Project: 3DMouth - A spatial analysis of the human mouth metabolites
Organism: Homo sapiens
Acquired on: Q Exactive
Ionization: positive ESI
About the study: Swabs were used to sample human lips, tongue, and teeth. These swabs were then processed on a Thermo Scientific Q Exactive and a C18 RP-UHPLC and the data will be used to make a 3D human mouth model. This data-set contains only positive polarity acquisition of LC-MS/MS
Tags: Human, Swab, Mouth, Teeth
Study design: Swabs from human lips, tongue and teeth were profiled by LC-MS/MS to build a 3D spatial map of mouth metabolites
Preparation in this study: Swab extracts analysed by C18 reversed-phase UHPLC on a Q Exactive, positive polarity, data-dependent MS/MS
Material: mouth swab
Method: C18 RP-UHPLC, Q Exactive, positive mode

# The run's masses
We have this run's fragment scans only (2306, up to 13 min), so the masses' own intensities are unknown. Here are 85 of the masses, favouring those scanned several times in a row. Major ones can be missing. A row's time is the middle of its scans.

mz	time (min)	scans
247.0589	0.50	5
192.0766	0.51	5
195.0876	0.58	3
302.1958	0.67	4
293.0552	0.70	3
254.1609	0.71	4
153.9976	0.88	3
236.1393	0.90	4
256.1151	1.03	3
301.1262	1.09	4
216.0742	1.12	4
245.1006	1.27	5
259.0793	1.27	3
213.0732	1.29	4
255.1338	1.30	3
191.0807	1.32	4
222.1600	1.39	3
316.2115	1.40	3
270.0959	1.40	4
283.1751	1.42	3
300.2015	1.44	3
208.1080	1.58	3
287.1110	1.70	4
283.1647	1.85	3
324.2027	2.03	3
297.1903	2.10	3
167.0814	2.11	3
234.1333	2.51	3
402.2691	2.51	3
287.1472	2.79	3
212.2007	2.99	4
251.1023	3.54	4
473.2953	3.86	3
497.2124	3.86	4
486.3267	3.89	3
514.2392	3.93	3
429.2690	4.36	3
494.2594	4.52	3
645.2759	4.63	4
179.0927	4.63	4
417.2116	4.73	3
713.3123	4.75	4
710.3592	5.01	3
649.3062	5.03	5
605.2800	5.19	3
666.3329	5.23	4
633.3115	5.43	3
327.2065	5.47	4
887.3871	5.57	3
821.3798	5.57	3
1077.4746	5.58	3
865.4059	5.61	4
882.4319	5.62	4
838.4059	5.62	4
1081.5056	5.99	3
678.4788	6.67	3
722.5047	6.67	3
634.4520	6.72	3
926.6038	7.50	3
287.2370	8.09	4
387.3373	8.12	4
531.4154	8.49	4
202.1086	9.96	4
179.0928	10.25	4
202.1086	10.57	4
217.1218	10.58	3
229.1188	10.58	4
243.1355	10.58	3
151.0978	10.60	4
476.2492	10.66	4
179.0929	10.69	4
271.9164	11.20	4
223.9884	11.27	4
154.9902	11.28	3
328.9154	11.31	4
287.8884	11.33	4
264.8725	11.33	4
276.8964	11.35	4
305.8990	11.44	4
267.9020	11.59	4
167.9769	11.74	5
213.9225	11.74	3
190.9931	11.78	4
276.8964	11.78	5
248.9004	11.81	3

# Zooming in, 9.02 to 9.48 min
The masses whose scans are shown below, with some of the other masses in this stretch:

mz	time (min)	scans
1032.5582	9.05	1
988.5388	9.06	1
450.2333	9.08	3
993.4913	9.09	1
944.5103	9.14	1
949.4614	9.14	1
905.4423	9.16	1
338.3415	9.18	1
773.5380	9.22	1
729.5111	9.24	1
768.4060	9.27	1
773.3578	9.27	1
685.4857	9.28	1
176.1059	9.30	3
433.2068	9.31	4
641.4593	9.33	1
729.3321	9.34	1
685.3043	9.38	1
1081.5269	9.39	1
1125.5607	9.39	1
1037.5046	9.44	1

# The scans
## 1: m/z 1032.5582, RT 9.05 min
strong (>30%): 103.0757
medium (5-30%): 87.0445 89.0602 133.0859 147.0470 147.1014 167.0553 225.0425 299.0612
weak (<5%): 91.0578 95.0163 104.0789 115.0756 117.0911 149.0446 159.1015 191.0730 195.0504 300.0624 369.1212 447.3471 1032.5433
Low-mass fragments fit 103.0757 C5H11O2+, 89.0602 C4H9O2+, 87.0445 C4H7O2+. No formula scored well. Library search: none.

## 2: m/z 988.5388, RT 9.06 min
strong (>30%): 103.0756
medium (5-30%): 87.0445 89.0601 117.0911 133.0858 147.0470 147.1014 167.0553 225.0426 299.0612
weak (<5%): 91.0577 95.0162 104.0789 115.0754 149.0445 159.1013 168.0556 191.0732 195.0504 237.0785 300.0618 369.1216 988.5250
Low-mass fragments fit 103.0756 C5H11O2+, 89.0601 C4H9O2+, 87.0445 C4H7O2+. No formula scored well. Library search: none.

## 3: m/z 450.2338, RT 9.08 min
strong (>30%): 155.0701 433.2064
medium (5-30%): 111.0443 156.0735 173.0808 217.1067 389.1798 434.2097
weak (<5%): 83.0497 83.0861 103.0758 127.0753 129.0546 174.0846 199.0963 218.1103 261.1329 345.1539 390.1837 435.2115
[M+NH4]+ of C20H32O10, probably 1,4,7,14,17,20-hexaoxacyclohexacosane-8,13,21,26-tetrone, O=C1CCCCC(=O)OCCOCCOC(=O)CCCCC(=O)OCCOCCO1. Class: Carboxylic acids and derivatives.
Annotated peaks: 433.2064 = C20H33O10+ (NH3 lost) | 389.1798 = C18H29O9+ (C2H7NO lost) | 217.1067 = C10H17O5+ | 173.0808 = C8H13O4+ | 111.0443 = C6H7O2+
Ranked candidates for C20H32O10 [M+NH4]+: 1,4,7,14,17,20-hexaoxacyclohexacosane-8,13,21,26-tetrone, O=C1CCCCC(=O)OCCOCCOC(=O)CCCCC(=O)OCCOCCO1: 0.74 | none of these: 0.26

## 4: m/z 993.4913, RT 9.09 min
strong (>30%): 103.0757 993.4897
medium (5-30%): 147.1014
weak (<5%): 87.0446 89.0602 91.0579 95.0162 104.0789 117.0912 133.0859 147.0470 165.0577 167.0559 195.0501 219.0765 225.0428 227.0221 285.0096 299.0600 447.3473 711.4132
Low-mass fragments fit 103.0757 C5H11O2+, 89.0602 C4H9O2+, 87.0446 C4H7O2+. No formula scored well. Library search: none.

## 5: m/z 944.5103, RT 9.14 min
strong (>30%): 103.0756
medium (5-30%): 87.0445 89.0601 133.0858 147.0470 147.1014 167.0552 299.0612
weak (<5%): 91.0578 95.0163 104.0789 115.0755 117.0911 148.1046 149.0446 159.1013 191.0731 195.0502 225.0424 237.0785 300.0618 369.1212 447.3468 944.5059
Low-mass fragments fit 103.0756 C5H11O2+, 89.0601 C4H9O2+, 87.0445 C4H7O2+. No formula scored well. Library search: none.

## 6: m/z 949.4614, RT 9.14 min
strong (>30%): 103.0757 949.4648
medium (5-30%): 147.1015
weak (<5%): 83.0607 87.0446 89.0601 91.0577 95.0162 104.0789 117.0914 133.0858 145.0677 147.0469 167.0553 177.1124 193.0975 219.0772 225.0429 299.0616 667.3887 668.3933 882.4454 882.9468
Low-mass fragments fit 103.0757 C5H11O2+, 89.0601 C4H9O2+. No formula scored well. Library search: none.

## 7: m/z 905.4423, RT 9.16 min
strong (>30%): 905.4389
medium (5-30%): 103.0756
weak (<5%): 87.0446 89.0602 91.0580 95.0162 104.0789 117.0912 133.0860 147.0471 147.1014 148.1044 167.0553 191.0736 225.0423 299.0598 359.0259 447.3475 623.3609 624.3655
Low-mass fragments fit 103.0756 C5H11O2+, 89.0602 C4H9O2+, 87.0446 C4H7O2+. No formula scored well. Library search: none.

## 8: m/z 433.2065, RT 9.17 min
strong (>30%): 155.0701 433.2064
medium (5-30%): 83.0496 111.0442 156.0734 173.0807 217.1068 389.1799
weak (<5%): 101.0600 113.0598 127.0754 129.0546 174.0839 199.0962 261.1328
[M+H]+ of C20H32O10; best candidate, uncertain: 1,4,7,14,17,20-hexaoxacyclohexacosane-8,13,21,26-tetrone, O=C1CCCCC(=O)OCCOCCOC(=O)CCCCC(=O)OCCOCCO1.
Annotated peaks: 433.2064 = C20H33O10+ precursor | 389.1799 = C18H29O9+ (C2H4O lost) | 217.1068 = C10H17O5+ | 173.0807 = C8H13O4+ | 129.0546 = C6H9O3+ | 127.0754 = C7H11O2+ | 111.0442 = C6H7O2+ | 83.0496 = C5H7O+
Ranked candidates for C20H32O10 [M+H]+: 1,4,7,14,17,20-hexaoxacyclohexacosane-8,13,21,26-tetrone, O=C1CCCCC(=O)OCCOCCOC(=O)CCCCC(=O)OCCOCCO1: 0.67 | none of these: 0.33

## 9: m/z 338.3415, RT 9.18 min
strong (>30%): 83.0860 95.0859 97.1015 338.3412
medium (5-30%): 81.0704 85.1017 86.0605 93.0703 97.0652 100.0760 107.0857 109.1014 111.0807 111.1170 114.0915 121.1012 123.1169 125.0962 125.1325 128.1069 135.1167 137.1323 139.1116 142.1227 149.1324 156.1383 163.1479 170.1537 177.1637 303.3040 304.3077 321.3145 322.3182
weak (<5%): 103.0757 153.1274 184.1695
Likely formula C22H43NO ([M+H]+, ion C22H44NO+).
Annotated peaks: 338.3412 = C22H44NO+ precursor | 321.3145 = C22H41O+ (NH3 lost) | 303.3040 = C22H39+ (H2O + NH3 lost) | 184.1695 = C11H22NO+ (C11H22 lost) | 177.1637 = C13H21+ | 170.1537 = C10H20NO+ (C12H24 lost) | 163.1479 = C12H19+ | 156.1383 = C9H18NO+ (C13H26 lost) | 153.1274 = C10H17O+ (C12H27N lost) | 149.1324 = C11H17+ | 142.1227 = C8H16NO+ (C14H28 lost) | 139.1116 = C9H15O+ (C13H29N lost) | 137.1323 = C10H17+ | 135.1167 = C10H15+ | 128.1069 = C7H14NO+ | 125.1325 = C9H17+ | 125.0962 = C8H13O+ | 123.1169 = C9H15+ | 121.1012 = C9H13+ | 114.0915 = C6H12NO+ | 111.1170 = C8H15+ | 111.0807 = C7H11O+ | 109.1014 = C8H13+ | 107.0857 = C8H11+ | 100.0760 = C5H10NO+ | 97.1015 = C7H13+ | 97.0652 = C6H9O+ | 95.0859 = C7H11+ | 93.0703 = C7H9+ | 86.0605 = C4H8NO+ | 85.1017 = C6H13+ | 83.0860 = C6H11+ | 81.0704 = C6H9+

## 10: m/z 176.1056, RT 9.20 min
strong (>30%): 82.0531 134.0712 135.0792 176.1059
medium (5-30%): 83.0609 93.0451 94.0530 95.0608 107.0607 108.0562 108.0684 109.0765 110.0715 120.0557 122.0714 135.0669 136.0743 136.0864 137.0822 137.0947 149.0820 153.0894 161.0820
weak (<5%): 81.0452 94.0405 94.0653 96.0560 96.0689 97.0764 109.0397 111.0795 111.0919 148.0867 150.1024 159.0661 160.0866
Low-mass fragments fit 136.0864 C7H10N3+, 134.0712 C7H8N3+, 122.0714 C6H8N3+, 120.0557 C6H6N3+, 110.0715 C5H8N3+, 109.0765 C6H9N2+, 107.0607 C6H7N2+. No formula scored well. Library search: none.

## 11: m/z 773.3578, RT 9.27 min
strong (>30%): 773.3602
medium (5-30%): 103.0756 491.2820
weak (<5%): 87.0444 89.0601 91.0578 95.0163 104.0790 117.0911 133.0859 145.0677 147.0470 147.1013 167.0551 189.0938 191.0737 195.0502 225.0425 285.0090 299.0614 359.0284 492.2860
Low-mass fragments fit 103.0756 C5H11O2+, 89.0601 C4H9O2+. No formula scored well. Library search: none.

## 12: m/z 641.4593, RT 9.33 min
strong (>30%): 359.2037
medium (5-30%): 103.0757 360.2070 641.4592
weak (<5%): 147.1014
Best ion formula, uncertain: C34H66NaO9+.
Annotated peaks: 641.4592 = C34H66NaO9+ precursor | 359.2037 = C16H32NaO7+ | 103.0757 = C5H11O2+

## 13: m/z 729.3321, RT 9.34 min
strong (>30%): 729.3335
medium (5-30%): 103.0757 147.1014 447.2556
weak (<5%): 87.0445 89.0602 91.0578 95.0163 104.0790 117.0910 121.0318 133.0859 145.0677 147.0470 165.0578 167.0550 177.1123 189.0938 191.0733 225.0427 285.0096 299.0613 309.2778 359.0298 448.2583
Low-mass fragments fit 103.0757 C5H11O2+, 89.0602 C4H9O2+, 87.0445 C4H7O2+. No formula scored well. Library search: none.

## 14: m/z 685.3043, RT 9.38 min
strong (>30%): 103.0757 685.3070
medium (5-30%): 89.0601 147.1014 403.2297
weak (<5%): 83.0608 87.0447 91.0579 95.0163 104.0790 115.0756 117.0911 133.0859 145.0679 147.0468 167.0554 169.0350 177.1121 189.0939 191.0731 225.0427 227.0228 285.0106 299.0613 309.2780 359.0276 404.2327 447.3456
Low-mass fragments fit 103.0757 C5H11O2+, 89.0601 C4H9O2+, 87.0447 C4H7O2+. No formula scored well. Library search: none.

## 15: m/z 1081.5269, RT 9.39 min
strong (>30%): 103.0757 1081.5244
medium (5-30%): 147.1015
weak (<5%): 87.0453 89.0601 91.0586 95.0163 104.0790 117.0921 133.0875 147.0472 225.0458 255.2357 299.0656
Low-mass fragments fit 103.0757 C5H11O2+, 89.0601 C4H9O2+. No formula scored well. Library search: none.

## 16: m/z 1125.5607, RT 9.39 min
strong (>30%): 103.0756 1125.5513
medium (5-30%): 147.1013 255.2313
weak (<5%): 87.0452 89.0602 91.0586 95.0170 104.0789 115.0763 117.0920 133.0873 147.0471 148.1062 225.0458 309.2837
Low-mass fragments fit 103.0756 C5H11O2+, 89.0602 C4H9O2+. No formula scored well. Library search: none.

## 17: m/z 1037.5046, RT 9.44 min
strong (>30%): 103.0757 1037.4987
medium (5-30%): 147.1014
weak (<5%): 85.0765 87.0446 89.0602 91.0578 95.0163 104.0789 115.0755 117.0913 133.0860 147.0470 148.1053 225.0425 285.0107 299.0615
Low-mass fragments fit 103.0757 C5H11O2+, 89.0602 C4H9O2+. No formula scored well. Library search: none.

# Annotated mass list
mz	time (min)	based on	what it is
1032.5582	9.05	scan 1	unassigned
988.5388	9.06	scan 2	unassigned
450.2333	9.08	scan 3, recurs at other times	likely 1,4,7,14,17,20-hexaoxacyclohexacosane-8,13,21,26-tetrone, C20H32O10 [M+NH4]+, usually a lab contaminant (perhaps background, or a peak's tail)
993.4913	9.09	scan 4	unassigned
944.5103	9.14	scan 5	unassigned
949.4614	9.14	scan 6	unassigned
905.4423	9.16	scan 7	unassigned
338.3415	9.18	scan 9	probably C22H43NO [M+H]+
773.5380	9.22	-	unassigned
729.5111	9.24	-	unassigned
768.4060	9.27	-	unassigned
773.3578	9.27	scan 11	unassigned
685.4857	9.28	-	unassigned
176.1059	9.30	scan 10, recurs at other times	unassigned (perhaps background, or a peak's tail)
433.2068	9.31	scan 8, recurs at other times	tentatively 1,4,7,14,17,20-hexaoxacyclohexacosane-8,13,21,26-tetrone, C20H32O10 [M+H]+, usually a lab contaminant (perhaps background, or a peak's tail)
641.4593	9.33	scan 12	tentatively C34H66NaO9+
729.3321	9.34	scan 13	unassigned
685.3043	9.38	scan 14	unassigned
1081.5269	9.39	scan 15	unassigned
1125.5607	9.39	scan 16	unassigned
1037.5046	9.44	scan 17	unassigned